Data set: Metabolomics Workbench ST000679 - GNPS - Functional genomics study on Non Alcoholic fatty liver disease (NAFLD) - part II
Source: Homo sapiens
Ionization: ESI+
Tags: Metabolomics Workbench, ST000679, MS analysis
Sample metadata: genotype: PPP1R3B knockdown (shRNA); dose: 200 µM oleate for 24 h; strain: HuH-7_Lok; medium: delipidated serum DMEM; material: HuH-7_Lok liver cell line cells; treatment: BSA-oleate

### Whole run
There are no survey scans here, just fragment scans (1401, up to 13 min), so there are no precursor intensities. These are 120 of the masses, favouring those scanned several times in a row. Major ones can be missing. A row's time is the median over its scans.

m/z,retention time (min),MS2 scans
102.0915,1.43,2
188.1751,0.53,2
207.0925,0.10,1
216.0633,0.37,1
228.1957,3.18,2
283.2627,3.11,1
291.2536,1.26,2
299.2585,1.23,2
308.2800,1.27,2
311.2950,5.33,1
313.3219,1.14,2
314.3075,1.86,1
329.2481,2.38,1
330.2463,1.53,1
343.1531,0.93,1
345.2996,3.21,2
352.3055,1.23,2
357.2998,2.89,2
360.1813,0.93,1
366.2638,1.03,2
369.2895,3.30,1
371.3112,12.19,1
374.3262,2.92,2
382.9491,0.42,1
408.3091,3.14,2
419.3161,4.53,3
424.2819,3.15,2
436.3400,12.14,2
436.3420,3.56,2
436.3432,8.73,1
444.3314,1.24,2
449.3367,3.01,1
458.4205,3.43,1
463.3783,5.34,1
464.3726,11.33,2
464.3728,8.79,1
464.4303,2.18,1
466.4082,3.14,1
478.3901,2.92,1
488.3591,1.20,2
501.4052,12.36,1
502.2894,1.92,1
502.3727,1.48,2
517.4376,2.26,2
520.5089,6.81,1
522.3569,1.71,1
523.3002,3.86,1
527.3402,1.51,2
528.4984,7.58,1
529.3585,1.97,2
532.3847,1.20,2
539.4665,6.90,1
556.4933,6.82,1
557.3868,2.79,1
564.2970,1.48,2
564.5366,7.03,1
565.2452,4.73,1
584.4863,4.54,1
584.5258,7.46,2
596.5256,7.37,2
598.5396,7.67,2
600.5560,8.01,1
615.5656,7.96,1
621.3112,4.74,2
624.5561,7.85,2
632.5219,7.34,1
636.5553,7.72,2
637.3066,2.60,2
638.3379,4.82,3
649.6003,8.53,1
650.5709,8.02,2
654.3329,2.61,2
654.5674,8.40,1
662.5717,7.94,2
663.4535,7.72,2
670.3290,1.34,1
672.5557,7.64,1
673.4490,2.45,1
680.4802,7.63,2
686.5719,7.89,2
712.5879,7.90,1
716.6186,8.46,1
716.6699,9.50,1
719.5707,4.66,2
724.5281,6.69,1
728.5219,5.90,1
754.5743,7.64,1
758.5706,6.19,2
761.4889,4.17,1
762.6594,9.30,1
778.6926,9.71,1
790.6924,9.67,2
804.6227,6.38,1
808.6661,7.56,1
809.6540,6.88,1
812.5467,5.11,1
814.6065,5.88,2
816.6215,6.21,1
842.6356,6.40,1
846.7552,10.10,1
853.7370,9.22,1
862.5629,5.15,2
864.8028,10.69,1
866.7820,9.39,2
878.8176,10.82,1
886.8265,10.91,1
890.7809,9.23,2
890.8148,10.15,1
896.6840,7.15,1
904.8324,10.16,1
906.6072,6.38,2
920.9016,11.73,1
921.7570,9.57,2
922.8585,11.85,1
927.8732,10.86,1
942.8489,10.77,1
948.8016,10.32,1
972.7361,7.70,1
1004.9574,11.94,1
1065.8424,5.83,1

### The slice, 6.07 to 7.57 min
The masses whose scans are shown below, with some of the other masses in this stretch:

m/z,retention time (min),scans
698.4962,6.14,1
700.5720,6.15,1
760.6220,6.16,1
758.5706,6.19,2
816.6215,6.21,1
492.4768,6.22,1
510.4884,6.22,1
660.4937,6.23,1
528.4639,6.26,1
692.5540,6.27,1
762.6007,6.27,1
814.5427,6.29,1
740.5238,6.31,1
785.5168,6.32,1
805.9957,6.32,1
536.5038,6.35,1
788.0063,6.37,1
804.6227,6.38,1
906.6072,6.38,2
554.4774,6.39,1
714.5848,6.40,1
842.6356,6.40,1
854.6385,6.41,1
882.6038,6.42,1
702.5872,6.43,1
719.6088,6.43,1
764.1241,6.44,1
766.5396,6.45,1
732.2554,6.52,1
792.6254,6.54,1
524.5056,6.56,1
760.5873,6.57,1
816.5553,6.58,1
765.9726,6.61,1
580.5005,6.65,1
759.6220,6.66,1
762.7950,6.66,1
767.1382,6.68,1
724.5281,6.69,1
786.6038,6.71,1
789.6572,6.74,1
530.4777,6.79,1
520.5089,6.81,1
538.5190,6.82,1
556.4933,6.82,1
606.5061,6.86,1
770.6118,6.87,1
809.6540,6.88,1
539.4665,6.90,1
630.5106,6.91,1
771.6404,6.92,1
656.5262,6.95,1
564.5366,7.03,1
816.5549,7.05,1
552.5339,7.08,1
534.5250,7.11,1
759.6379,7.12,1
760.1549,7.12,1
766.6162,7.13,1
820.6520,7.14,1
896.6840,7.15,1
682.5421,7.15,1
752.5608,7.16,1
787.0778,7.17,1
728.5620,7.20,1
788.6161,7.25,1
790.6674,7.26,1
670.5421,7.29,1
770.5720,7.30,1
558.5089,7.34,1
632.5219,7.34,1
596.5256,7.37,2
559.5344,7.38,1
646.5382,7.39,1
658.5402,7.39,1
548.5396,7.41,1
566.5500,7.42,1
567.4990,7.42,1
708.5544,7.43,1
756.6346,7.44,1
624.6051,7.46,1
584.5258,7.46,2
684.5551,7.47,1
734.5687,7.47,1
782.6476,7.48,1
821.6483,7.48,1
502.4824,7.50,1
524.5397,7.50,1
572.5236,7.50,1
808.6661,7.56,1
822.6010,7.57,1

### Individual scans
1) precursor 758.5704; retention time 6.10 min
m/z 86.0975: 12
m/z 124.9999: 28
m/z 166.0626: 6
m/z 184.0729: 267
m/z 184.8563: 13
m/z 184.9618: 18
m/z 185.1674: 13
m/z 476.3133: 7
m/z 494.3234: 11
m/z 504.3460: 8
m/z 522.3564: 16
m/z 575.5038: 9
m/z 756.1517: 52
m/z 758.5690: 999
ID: phosphatidylcholine; PC 34:2; C42H80NO8P; [M+H]+.
Annotated peaks:
- 86.0975 C5H12N+
- 124.9999 C2H6O4P+
- 184.0729 C5H15NO4P+
- 522.3564 C26H53NO7P+
- 758.5690 C42H81NO8P+ precursor

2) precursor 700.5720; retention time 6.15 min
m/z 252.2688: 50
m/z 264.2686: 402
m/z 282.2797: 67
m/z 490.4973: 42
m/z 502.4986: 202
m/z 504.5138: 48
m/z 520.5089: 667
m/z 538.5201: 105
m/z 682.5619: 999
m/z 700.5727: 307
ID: hexosylceramide; HexCer 18:1;O2/16:0; C40H77NO8; [M+H]+. Double-bond positions are not determined.
Annotated peaks:
- 252.2688 C17H34N+
- 264.2686 C18H34N+
- 282.2797 C18H36NO+
- 490.4973 C33H64NO+
- 502.4986 C34H64NO+ (loss of C6H14O7)
- 504.5138 C34H66NO+ (loss of C6H12O7)
- 520.5089 C34H66NO2+ (loss of C6H12O6)
- 538.5201 C34H68NO3+ (loss of C6H10O5)
- 682.5619 C40H76NO7+ (loss of H2O)
- 700.5727 C40H78NO8+ precursor

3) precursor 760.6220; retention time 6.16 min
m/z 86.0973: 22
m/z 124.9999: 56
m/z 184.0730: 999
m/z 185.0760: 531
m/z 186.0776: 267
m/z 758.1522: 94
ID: [M+H]+ of PC O-35:1, C43H86NO7P (rule-based lipid annotation).
Annotated peaks:
- 124.9999 C2H6O4P+
- 184.0730 C5H15NO4P+

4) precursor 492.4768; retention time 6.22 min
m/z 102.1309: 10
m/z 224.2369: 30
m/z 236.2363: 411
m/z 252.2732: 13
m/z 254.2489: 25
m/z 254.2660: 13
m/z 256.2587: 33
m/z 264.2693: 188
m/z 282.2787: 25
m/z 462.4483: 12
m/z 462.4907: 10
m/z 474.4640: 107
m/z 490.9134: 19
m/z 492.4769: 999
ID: The ion is C32H62NO2+. (p = 1.00).
Annotated peaks:
- 224.2369 C15H30N+
- 236.2363 C16H30N+
- 254.2489 C16H32NO+
- 264.2693 C18H34N+
- 282.2787 C18H36NO+
- 492.4769 C32H62NO2+ precursor

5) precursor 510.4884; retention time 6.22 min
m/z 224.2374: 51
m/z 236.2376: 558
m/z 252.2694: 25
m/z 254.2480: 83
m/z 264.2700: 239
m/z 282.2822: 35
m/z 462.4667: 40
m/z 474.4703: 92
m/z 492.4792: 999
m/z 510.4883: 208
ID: Tentatively the lipid Cer 32:1;O2 (C32H63NO3, [M+H]+). (p = 0.65).
Annotated peaks:
- 224.2374 C15H30N+
- 236.2376 C16H30N+
- 254.2480 C16H32NO+
- 264.2700 C18H34N+
- 462.4667 C31H60NO+ (loss of CH4O2)
- 492.4792 C32H62NO2+ (loss of H2O)
- 510.4883 C32H64NO3+ precursor

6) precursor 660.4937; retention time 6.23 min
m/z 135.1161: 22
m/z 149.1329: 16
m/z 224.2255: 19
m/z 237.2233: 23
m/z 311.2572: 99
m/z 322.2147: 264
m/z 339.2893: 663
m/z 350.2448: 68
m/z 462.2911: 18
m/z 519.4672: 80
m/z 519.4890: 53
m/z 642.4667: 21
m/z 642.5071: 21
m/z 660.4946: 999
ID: Tentative composition C36H71NO7P+. A better scan would help confirm this. (p = 0.67).
Annotated peaks:
- 311.2572 C19H35O3+
- 322.2147 C15H33NO4P+
- 339.2893 C21H39O3+
- 350.2448 C17H37NO4P+
- 519.4890 C31H68O3P+ (loss of C5H3NO4)
- 660.4946 C36H71NO7P+ precursor

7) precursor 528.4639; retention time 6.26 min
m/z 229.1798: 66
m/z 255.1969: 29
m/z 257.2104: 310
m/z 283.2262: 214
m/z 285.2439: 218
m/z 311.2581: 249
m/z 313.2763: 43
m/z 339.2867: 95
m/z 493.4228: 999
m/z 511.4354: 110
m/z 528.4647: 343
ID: DG 28:1, C31H58O5, [M+NH4]+; diacylglycerol by its class-specific fragments. Only the total of carbons and double bonds is known.
Annotated peaks:
- 229.1798 C13H25O3+
- 257.2104 C15H29O3+
- 283.2262 C17H31O3+
- 285.2439 C17H33O3+
- 311.2581 C19H35O3+
- 493.4228 C31H57O4+ (loss of H2O + NH3)
- 511.4354 C31H59O5+ (loss of NH3)
- 528.4647 C31H62NO5+ precursor

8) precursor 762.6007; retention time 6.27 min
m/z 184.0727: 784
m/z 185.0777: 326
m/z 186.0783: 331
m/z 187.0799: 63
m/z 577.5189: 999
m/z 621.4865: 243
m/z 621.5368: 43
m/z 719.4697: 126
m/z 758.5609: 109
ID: Level 3: PC 34:0 | C42H84NO8P | [M+H]+.
Annotated peaks:
- 184.0727 C5H15NO4P+
- 577.5189 C37H69O4+
- 621.4865 C34H70O7P+ (loss of C8H15NO)
- 621.5368 C39H74O3P+

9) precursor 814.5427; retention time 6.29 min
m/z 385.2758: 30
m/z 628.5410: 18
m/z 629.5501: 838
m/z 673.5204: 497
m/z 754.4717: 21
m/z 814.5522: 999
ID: PE 42:9, C47H76NO8P, [M+H]+; phosphatidylethanolamine by its class-specific fragments.
Annotated peaks:
- 629.5501 C41H73O4+ (loss of C6H4NO4P)
- 673.5204 C45H69O4+ (loss of C2H8NO4P)

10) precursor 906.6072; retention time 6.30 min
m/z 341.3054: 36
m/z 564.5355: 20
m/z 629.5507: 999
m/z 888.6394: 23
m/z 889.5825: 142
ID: phosphatidylinositol; PI 38:3; C47H85O13P; [M+NH4]+.
Annotated peaks:
- 629.5507 C41H73O4+
- 889.5825 C47H86O13P+ (loss of NH3)

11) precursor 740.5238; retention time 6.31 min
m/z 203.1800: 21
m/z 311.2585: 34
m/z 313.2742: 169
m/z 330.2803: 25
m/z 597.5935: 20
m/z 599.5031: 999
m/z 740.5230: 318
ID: Fragments are those of a phosphatidylethanolamine. Mass fits PE 36:4, C41H74NO8P, as [M+H]+.
Annotated peaks:
- 313.2742 C19H37O3+
- 599.5031 C39H67O4+ (loss of C2H8NO4P)
- 740.5230 C41H75NO8P+ precursor

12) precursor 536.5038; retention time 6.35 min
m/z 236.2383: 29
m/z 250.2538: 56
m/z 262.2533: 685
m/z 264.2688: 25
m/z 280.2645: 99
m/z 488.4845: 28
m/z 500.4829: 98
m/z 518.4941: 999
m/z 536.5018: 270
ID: Likely formula C34H65NO3 ([M+H]+, ion C34H66NO3+). (p = 1.00).
Annotated peaks:
- 250.2538 C17H32N+
- 262.2533 C18H32N+
- 280.2645 C18H34NO+
- 500.4829 C34H62NO+ (loss of 2 H2O)
- 518.4941 C34H64NO2+ (loss of H2O)
- 536.5018 C34H66NO3+ precursor

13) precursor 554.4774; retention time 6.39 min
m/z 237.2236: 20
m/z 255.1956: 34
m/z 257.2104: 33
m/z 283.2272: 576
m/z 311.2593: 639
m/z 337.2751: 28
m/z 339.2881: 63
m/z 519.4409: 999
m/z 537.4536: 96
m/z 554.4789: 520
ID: diacylglycerol; DG 14:1_16:1; C33H60O5; [M+NH4]+.
Annotated peaks:
- 283.2272 C17H31O3+
- 311.2593 C19H35O3+
- 339.2881 C21H39O3+
- 519.4409 C33H59O4+ (loss of H2O + NH3)
- 537.4536 C33H61O5+ (loss of NH3)
- 554.4789 C33H64NO5+ precursor

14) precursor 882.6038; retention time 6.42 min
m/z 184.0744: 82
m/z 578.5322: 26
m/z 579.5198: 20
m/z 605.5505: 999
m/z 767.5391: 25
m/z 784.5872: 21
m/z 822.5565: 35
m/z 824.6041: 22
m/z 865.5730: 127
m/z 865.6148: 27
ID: phosphatidylinositol; PI 36:1; C45H85O13P; [M+NH4]+.
Annotated peaks:
- 605.5505 C39H73O4+

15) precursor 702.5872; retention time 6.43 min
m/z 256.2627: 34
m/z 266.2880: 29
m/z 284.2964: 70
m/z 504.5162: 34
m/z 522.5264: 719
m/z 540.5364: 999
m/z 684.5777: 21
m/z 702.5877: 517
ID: [M+H]+ of C40H79NO8. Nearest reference: HexCer 34:0;O2; the fit is partial.
Annotated peaks:
- 256.2627 C16H34NO+
- 284.2964 C18H38NO+
- 504.5162 C34H66NO+ (loss of C6H14O7)
- 522.5264 C34H68NO2+ (loss of C6H12O6)
- 540.5364 C34H70NO3+ (loss of C6H10O5)
- 702.5877 C40H80NO8+ precursor

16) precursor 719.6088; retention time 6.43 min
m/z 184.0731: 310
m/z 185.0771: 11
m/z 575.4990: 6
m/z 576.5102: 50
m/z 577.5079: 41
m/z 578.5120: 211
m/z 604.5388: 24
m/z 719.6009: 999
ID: SM 35:0;O2, C40H83N2O6P, [M+H]+; sphingomyelin by its class-specific fragments.
Annotated peaks:
- 184.0731 C5H15NO4P+
- 576.5102 C33H71NO4P+ (loss of C7H13NO2)
- 719.6009 C40H84N2O6P+ precursor

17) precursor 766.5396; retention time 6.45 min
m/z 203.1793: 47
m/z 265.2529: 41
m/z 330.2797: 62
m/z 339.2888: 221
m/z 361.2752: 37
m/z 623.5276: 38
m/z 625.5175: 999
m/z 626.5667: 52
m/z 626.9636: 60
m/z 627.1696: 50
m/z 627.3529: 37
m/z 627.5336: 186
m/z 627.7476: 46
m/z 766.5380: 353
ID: Level 3: PE 38:5 | C43H76NO8P | [M+H]+.
Annotated peaks:
- 203.1793 C15H23+
- 265.2529 C18H33O+
- 330.2797 C22H36NO+
- 339.2888 C21H39O3+
- 627.5336 C41H71O4+ (loss of C2H6NO4P)
- 766.5380 C43H77NO8P+ precursor

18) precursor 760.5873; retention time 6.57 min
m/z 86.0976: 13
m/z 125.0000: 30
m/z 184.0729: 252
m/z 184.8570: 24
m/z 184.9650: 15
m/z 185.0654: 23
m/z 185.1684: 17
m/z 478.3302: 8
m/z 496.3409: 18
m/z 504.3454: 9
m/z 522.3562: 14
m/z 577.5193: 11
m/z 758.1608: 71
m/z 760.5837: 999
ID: Fragments are those of a phosphatidylcholine. Mass fits PC 34:1, C42H82NO8P, as [M+H]+.
Annotated peaks:
- 125.0000 C2H6O4P+
- 184.0729 C5H15NO4P+
- 496.3409 C24H51NO7P+
- 522.3562 C26H53NO7P+
- 577.5193 C37H69O4+ (loss of C5H14NO4P)
- 760.5837 C42H83NO8P+ precursor

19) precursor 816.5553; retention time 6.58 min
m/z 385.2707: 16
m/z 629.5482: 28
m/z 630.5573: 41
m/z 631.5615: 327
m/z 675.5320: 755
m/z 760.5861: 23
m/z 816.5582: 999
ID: Fragments are those of a phosphatidylethanolamine. Mass fits PE 42:8, C47H78NO8P, as [M+H]+. Only the total of carbons and double bonds is known.

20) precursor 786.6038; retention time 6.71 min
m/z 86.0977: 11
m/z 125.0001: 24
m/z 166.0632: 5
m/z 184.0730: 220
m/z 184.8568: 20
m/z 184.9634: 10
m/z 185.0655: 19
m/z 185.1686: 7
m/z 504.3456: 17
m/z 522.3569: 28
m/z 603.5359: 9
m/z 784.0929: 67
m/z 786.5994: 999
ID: [M+H]+ of PC 36:2, C44H84NO8P (rule-based lipid annotation).
Annotated peaks:
- 125.0001 C2H6O4P+
- 184.0730 C5H15NO4P+
- 504.3456 C26H51NO6P+
- 522.3569 C26H53NO7P+
- 603.5359 C39H71O4+ (loss of C5H14NO4P)
- 786.5994 C44H85NO8P+ precursor

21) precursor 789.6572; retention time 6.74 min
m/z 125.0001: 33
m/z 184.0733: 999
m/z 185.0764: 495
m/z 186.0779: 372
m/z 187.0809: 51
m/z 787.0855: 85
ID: Probably PC O-37:1, C45H90NO7P, as [M+H]+. What was isolated is the M+1 isotope of that ion. (p = 0.70)

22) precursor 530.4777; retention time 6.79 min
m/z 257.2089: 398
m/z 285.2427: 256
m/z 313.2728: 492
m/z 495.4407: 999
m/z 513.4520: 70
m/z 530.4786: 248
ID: diacylglycerol; DG 28:0; C31H60O5; [M+NH4]+.
Annotated peaks:
- 285.2427 C17H33O3+
- 313.2728 C19H37O3+
- 495.4407 C31H59O4+ (loss of H2O + NH3)
- 513.4520 C31H61O5+ (loss of NH3)
- 530.4786 C31H64NO5+ precursor

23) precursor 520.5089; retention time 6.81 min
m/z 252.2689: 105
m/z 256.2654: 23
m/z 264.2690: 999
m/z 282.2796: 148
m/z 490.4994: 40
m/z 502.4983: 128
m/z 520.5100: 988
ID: The ion is C34H66NO2+. (p = 1.00).
Annotated peaks:
- 252.2689 C17H34N+
- 264.2690 C18H34N+
- 282.2796 C18H36NO+
- 502.4983 C34H64NO+ (loss of H2O)
- 520.5100 C34H66NO2+ precursor

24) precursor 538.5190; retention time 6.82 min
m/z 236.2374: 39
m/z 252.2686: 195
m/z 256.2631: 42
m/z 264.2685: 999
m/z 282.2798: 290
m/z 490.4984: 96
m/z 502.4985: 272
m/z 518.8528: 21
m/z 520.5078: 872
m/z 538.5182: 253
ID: [M+H]+ of Cer 18:1;O2/16:0, C34H67NO3 (rule-based lipid annotation). Double-bond positions are not determined.
Annotated peaks:
- 252.2686 C17H34N+
- 256.2631 C16H34NO+
- 264.2685 C18H34N+
- 282.2798 C18H36NO+
- 490.4984 C33H64NO+ (loss of CH4O2)
- 502.4985 C34H64NO+ (loss of 2 H2O)
- 520.5078 C34H66NO2+ (loss of H2O)
- 538.5182 C34H68NO3+ precursor

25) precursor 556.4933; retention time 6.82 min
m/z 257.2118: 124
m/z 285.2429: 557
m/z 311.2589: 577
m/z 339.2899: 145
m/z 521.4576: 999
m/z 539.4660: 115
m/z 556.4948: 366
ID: DG 14:0_16:1, C33H62O5, [M+NH4]+; diacylglycerol by its class-specific fragments. Chain lengths come from the fragments; sn-positions and double-bond positions are open.
Annotated peaks:
- 257.2118 C15H29O3+
- 285.2429 C17H33O3+
- 311.2589 C19H35O3+
- 339.2899 C21H39O3+
- 521.4576 C33H61O4+ (loss of H2O + NH3)
- 539.4660 C33H63O5+ (loss of NH3)
- 556.4948 C33H66NO5+ precursor

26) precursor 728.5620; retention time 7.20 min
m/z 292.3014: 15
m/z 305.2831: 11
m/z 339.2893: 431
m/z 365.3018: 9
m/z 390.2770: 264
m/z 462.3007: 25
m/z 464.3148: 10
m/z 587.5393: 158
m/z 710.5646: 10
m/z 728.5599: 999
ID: Lipid PE O-36:3 (C41H78NO7P, [M+H]+); chains and positions are not fixed. (p = 0.94).
Annotated peaks:
- 339.2893 C21H39O3+
- 390.2770 C20H41NO4P+
- 462.3007 C23H45NO6P+
- 587.5393 C39H71O3+ (loss of C2H8NO4P)
- 728.5599 C41H79NO7P+ precursor

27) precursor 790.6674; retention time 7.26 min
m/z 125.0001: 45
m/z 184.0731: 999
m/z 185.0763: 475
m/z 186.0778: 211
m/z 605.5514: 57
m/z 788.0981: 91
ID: ether phosphatidylcholine; PC O-37:0; C45H92NO7P; [M+H]+.
Annotated peaks:
- 125.0001 C2H6O4P+
- 184.0731 C5H15NO4P+

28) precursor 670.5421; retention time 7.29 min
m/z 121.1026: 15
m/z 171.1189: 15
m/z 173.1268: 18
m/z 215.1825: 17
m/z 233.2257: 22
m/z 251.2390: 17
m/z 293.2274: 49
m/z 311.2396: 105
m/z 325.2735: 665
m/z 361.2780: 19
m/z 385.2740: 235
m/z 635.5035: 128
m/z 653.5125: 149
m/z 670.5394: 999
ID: diacylglycerol; DG 17:1_22:6; C42H68O5; [M+NH4]+. Chain lengths come from the fragments; sn-positions and double-bond positions are open.
Annotated peaks:
- 293.2274 C22H29+
- 325.2735 C20H37O3+
- 385.2740 C25H37O3+
- 635.5035 C42H67O4+ (loss of H2O + NH3)
- 653.5125 C42H69O5+ (loss of NH3)
- 670.5394 C42H72NO5+ precursor

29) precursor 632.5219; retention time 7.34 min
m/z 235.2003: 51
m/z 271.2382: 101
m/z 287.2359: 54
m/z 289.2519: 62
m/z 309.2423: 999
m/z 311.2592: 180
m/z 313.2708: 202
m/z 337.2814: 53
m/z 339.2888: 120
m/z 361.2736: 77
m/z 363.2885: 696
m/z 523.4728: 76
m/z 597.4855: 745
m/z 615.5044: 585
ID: Lipid: DG 16:2_20:3 (C39H66O5, [M+NH4]+).
Annotated peaks:
- 287.2359 C20H31O+
- 289.2519 C20H33O+
- 309.2423 C19H33O3+
- 311.2592 C19H35O3+
- 339.2888 C21H39O3+
- 361.2736 C23H37O3+
- 363.2885 C23H39O3+
- 523.4728 C33H63O4+ (loss of C6H7NO)
- 597.4855 C39H65O4+ (loss of H2O + NH3)

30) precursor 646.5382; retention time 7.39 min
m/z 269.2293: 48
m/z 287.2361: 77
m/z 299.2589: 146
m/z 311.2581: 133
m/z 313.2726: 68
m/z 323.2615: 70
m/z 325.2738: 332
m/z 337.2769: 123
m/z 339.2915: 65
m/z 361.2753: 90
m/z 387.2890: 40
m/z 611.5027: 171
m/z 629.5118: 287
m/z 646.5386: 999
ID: Tentative composition C40H72NO5+. (p = 0.82).
Annotated peaks:
- 287.2361 C20H31O+
- 299.2589 C18H35O3+
- 311.2581 C19H35O3+
- 313.2726 C19H37O3+
- 323.2615 C23H33N+•
- 325.2738 C20H37O3+
- 337.2769 C24H35N+•
- 339.2915 C21H39O3+
- 361.2753 C23H37O3+
- 387.2890 C25H39O3+
- 611.5027 C40H67O4+ (loss of H2O + NH3)
- 629.5118 C40H69O5+ (loss of NH3)
- 646.5386 C40H72NO5+ precursor

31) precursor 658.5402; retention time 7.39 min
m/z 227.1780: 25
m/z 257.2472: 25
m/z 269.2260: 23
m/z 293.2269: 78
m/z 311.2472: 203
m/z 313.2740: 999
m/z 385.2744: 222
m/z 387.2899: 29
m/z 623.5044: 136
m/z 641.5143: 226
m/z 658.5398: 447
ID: The ion is C41H72NO5+. (p = 1.00).
Annotated peaks:
- 293.2269 C22H29+
- 313.2740 C19H37O3+
- 385.2744 C25H37O3+
- 623.5044 C41H67O4+ (loss of H2O + NH3)
- 641.5143 C41H69O5+ (loss of NH3)
- 658.5398 C41H72NO5+ precursor

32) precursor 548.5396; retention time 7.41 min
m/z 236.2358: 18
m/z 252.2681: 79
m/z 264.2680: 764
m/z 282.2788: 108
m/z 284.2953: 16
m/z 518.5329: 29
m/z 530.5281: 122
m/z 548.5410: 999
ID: The ion is C36H70NO2+. (p = 1.00).
Annotated peaks:
- 252.2681 C17H34N+
- 264.2680 C18H34N+
- 282.2788 C18H36NO+
- 530.5281 C36H68NO+ (loss of H2O)
- 548.5410 C36H70NO2+ precursor

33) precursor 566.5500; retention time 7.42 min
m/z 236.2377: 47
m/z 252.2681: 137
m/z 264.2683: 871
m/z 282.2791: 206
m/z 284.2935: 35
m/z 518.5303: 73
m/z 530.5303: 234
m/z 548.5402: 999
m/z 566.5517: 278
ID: Level 3: Cer 18:1;O2/18:0 | C36H71NO3 | [M+H]+.
Annotated peaks:
- 236.2377 C16H30N+
- 252.2681 C17H34N+
- 264.2683 C18H34N+
- 282.2791 C18H36NO+
- 518.5303 C35H68NO+ (loss of CH4O2)
- 530.5303 C36H68NO+ (loss of 2 H2O)
- 548.5402 C36H70NO2+ (loss of H2O)
- 566.5517 C36H72NO3+ precursor

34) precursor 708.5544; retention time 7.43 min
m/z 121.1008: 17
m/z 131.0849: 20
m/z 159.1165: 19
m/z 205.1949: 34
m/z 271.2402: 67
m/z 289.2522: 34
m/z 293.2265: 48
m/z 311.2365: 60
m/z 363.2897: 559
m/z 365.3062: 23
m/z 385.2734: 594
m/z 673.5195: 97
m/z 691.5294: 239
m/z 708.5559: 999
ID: Fragments are those of a diacylglycerol. Mass fits DG 20:3_22:6, C45H70O5, as [M+NH4]+.
Annotated peaks:
- 205.1949 C15H25+
- 289.2522 C20H33O+
- 293.2265 C22H29+
- 311.2365 C22H31O+
- 363.2897 C23H39O3+
- 385.2734 C25H37O3+
- 673.5195 C45H69O4+ (loss of H2O + NH3)
- 691.5294 C45H71O5+ (loss of NH3)
- 708.5559 C45H74NO5+ precursor

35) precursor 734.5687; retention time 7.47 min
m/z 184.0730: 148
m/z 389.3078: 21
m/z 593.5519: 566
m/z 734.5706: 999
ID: The ion is C40H81NO8P+. (p = 1.00).
Annotated peaks:
- 184.0730 C5H15NO4P+
- 593.5519 C38H73O4+ (loss of C2H8NO4P)
- 734.5706 C40H81NO8P+ precursor

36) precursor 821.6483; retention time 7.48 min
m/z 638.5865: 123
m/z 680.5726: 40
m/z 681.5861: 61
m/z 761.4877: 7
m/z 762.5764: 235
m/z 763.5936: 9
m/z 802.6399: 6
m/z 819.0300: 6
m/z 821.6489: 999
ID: Likely formula C46H91N2O6P ([M+Na]+, ion C46H91N2NaO6P+). (p = 0.96).
Annotated peaks:
- 762.5764 C43H82NNaO6P+ (loss of C3H9N)
- 821.6489 C46H91N2NaO6P+ precursor

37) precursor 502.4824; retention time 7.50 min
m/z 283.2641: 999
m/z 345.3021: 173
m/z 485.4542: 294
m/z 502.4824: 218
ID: Likely formula C30H60O4 ([M+NH4]+, ion C30H64NO4+). Some main peaks are unassigned, so the spectrum may be mixed.

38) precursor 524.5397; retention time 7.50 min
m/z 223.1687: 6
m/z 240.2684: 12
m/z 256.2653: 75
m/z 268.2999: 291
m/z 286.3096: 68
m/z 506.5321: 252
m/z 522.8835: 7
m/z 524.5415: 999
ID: Likely formula C34H69NO2 ([M+H]+, ion C34H70NO2+). (p = 0.99).
Annotated peaks:
- 240.2684 C16H34N+
- 256.2653 C16H34NO+
- 268.2999 C18H38N+
- 286.3096 C18H40NO+
- 506.5321 C34H68NO+ (loss of H2O)
- 524.5415 C34H70NO2+ precursor

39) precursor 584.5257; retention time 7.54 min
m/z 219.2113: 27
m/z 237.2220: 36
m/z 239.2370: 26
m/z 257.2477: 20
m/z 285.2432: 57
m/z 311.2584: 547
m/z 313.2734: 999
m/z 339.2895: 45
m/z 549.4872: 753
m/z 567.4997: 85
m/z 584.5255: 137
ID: diacylglycerol; DG 16:0_16:1; C35H66O5; [M+NH4]+.
Annotated peaks:
- 285.2432 C17H33O3+
- 311.2584 C19H35O3+
- 313.2734 C19H37O3+
- 339.2895 C21H39O3+
- 549.4872 C35H65O4+ (loss of H2O + NH3)
- 567.4997 C35H67O5+ (loss of NH3)
- 584.5255 C35H70NO5+ precursor

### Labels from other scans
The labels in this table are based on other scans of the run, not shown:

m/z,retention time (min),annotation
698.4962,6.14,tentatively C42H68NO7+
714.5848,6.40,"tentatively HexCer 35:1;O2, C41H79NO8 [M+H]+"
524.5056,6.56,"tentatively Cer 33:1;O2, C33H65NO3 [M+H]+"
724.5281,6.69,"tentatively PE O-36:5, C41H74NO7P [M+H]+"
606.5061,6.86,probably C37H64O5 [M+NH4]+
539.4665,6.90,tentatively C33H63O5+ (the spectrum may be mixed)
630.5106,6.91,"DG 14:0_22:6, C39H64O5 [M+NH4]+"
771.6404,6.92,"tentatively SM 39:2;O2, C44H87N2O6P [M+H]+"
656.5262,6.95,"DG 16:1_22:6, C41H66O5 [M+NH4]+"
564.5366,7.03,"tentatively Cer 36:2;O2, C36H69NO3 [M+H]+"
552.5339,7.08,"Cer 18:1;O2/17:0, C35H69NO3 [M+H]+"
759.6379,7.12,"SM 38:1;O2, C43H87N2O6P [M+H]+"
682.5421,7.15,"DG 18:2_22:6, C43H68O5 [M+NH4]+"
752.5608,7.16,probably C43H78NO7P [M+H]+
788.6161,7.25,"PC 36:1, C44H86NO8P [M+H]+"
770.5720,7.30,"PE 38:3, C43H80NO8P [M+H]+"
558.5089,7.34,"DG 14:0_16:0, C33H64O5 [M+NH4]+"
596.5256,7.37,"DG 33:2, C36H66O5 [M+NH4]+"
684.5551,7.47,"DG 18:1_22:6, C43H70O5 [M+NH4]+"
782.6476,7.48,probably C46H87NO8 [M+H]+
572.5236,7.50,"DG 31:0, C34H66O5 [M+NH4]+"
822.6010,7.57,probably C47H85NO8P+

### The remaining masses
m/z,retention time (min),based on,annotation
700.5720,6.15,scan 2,"HexCer 18:1;O2/16:0, C40H77NO8 [M+H]+"
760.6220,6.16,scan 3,"PC O-35:1, C43H86NO7P [M+H]+"
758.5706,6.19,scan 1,"PC 34:2, C42H80NO8P [M+H]+"
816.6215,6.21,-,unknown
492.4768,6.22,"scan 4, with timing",probably [M+H-H2O]+ of the molecule that gives 510.4884 (tentatively Cer 32:1;O2)
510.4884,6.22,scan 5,"tentatively Cer 32:1;O2, C32H63NO3 [M+H]+"
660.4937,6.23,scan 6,tentatively C36H71NO7P+
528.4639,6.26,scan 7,"DG 28:1, C31H58O5 [M+NH4]+"
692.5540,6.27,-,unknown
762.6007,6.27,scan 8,"PC 34:0, C42H84NO8P [M+H]+"
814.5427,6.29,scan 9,"PE 42:9, C47H76NO8P [M+H]+"
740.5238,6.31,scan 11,"PE 36:4, C41H74NO8P [M+H]+"
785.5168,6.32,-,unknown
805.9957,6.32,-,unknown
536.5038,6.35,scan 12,probably C34H65NO3 [M+H]+
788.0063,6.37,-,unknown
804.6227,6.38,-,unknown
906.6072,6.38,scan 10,"PI 38:3, C47H85O13P [M+NH4]+"
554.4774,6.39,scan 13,"DG 14:1_16:1, C33H60O5 [M+NH4]+"
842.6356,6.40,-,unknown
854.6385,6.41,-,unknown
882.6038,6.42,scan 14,"PI 36:1, C45H85O13P [M+NH4]+"
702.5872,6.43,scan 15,"tentatively HexCer 34:0;O2 or an isomer, C40H79NO8 [M+H]+"
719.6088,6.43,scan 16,"SM 35:0;O2, C40H83N2O6P [M+H]+"
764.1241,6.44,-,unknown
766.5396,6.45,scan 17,"PE 38:5, C43H76NO8P [M+H]+"
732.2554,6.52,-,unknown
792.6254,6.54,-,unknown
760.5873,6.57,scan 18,"PC 34:1, C42H82NO8P [M+H]+"
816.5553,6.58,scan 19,"PE 42:8, C47H78NO8P [M+H]+"
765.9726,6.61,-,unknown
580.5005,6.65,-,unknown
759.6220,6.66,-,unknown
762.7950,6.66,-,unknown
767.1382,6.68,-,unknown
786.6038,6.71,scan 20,"PC 36:2, C44H84NO8P [M+H]+"
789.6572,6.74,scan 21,perhaps an isotope peak of C45H91NO7P+
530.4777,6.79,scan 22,"DG 28:0, C31H60O5 [M+NH4]+"
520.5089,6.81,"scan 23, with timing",probably [M+H-H2O]+ of the molecule that gives 538.5190 (Cer 18:1;O2/16:0)
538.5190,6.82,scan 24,"Cer 18:1;O2/16:0, C34H67NO3 [M+H]+"
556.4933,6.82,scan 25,"DG 14:0_16:1, C33H62O5 [M+NH4]+"
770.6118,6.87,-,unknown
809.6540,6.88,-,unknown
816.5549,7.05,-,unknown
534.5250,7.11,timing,probably [M+H-H2O]+ of the molecule that gives 552.5339 (Cer 18:1;O2/17:0)
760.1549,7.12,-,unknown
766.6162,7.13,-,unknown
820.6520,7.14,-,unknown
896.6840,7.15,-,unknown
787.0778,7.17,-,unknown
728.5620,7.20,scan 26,"PE O-36:3, C41H78NO7P [M+H]+"
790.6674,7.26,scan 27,"PC O-37:0, C45H92NO7P [M+H]+"
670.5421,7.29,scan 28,"DG 17:1_22:6, C42H68O5 [M+NH4]+"
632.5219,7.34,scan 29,"DG 16:2_20:3, C39H66O5 [M+NH4]+"
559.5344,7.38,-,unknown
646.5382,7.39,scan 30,tentatively C40H72NO5+
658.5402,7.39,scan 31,C41H72NO5+
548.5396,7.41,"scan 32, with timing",probably [M+H-H2O]+ of the molecule that gives 566.5500 (Cer 18:1;O2/18:0)
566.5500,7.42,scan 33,"Cer 18:1;O2/18:0, C36H71NO3 [M+H]+"
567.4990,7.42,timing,probably [M+H]+ of the molecule that gives 584.5258 (DG 16:0_16:1)
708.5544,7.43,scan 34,"DG 20:3_22:6, C45H70O5 [M+NH4]+"
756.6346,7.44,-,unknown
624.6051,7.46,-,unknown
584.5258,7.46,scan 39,"DG 16:0_16:1, C35H66O5 [M+NH4]+"
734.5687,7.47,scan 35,C40H81NO8P+
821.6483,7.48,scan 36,probably C46H91N2O6P [M+Na]+
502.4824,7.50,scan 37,probably C30H60O4 [M+NH4]+ (the spectrum may be mixed)
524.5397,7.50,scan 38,probably C34H69NO2 [M+H]+
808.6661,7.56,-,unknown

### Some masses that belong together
- At 6.22 min, 2 masses probably come from one molecule, tentatively Cer 32:1;O2 (C32H63NO3): 510.4884 [M+H]+ and 492.4768 [M+H-H2O]+.
- At 6.82 min, 2 masses probably come from one molecule, Cer 18:1;O2/16:0 (C34H67NO3): 538.5190 [M+H]+ and 520.5089 [M+H-H2O]+.
- At 7.08 min, 2 masses probably come from one molecule, Cer 18:1;O2/17:0 (C35H69NO3): 552.5339 [M+H]+ and 534.5250 [M+H-H2O]+.
- At 7.42 min, 2 masses probably come from one molecule, Cer 18:1;O2/18:0 (C36H71NO3): 566.5500 [M+H]+ and 548.5396 [M+H-H2O]+.
- At 7.46 min, 2 masses probably come from one molecule, DG 16:0_16:1 (C35H66O5): 584.5258 [M+NH4]+ and 567.4990 [M+H]+.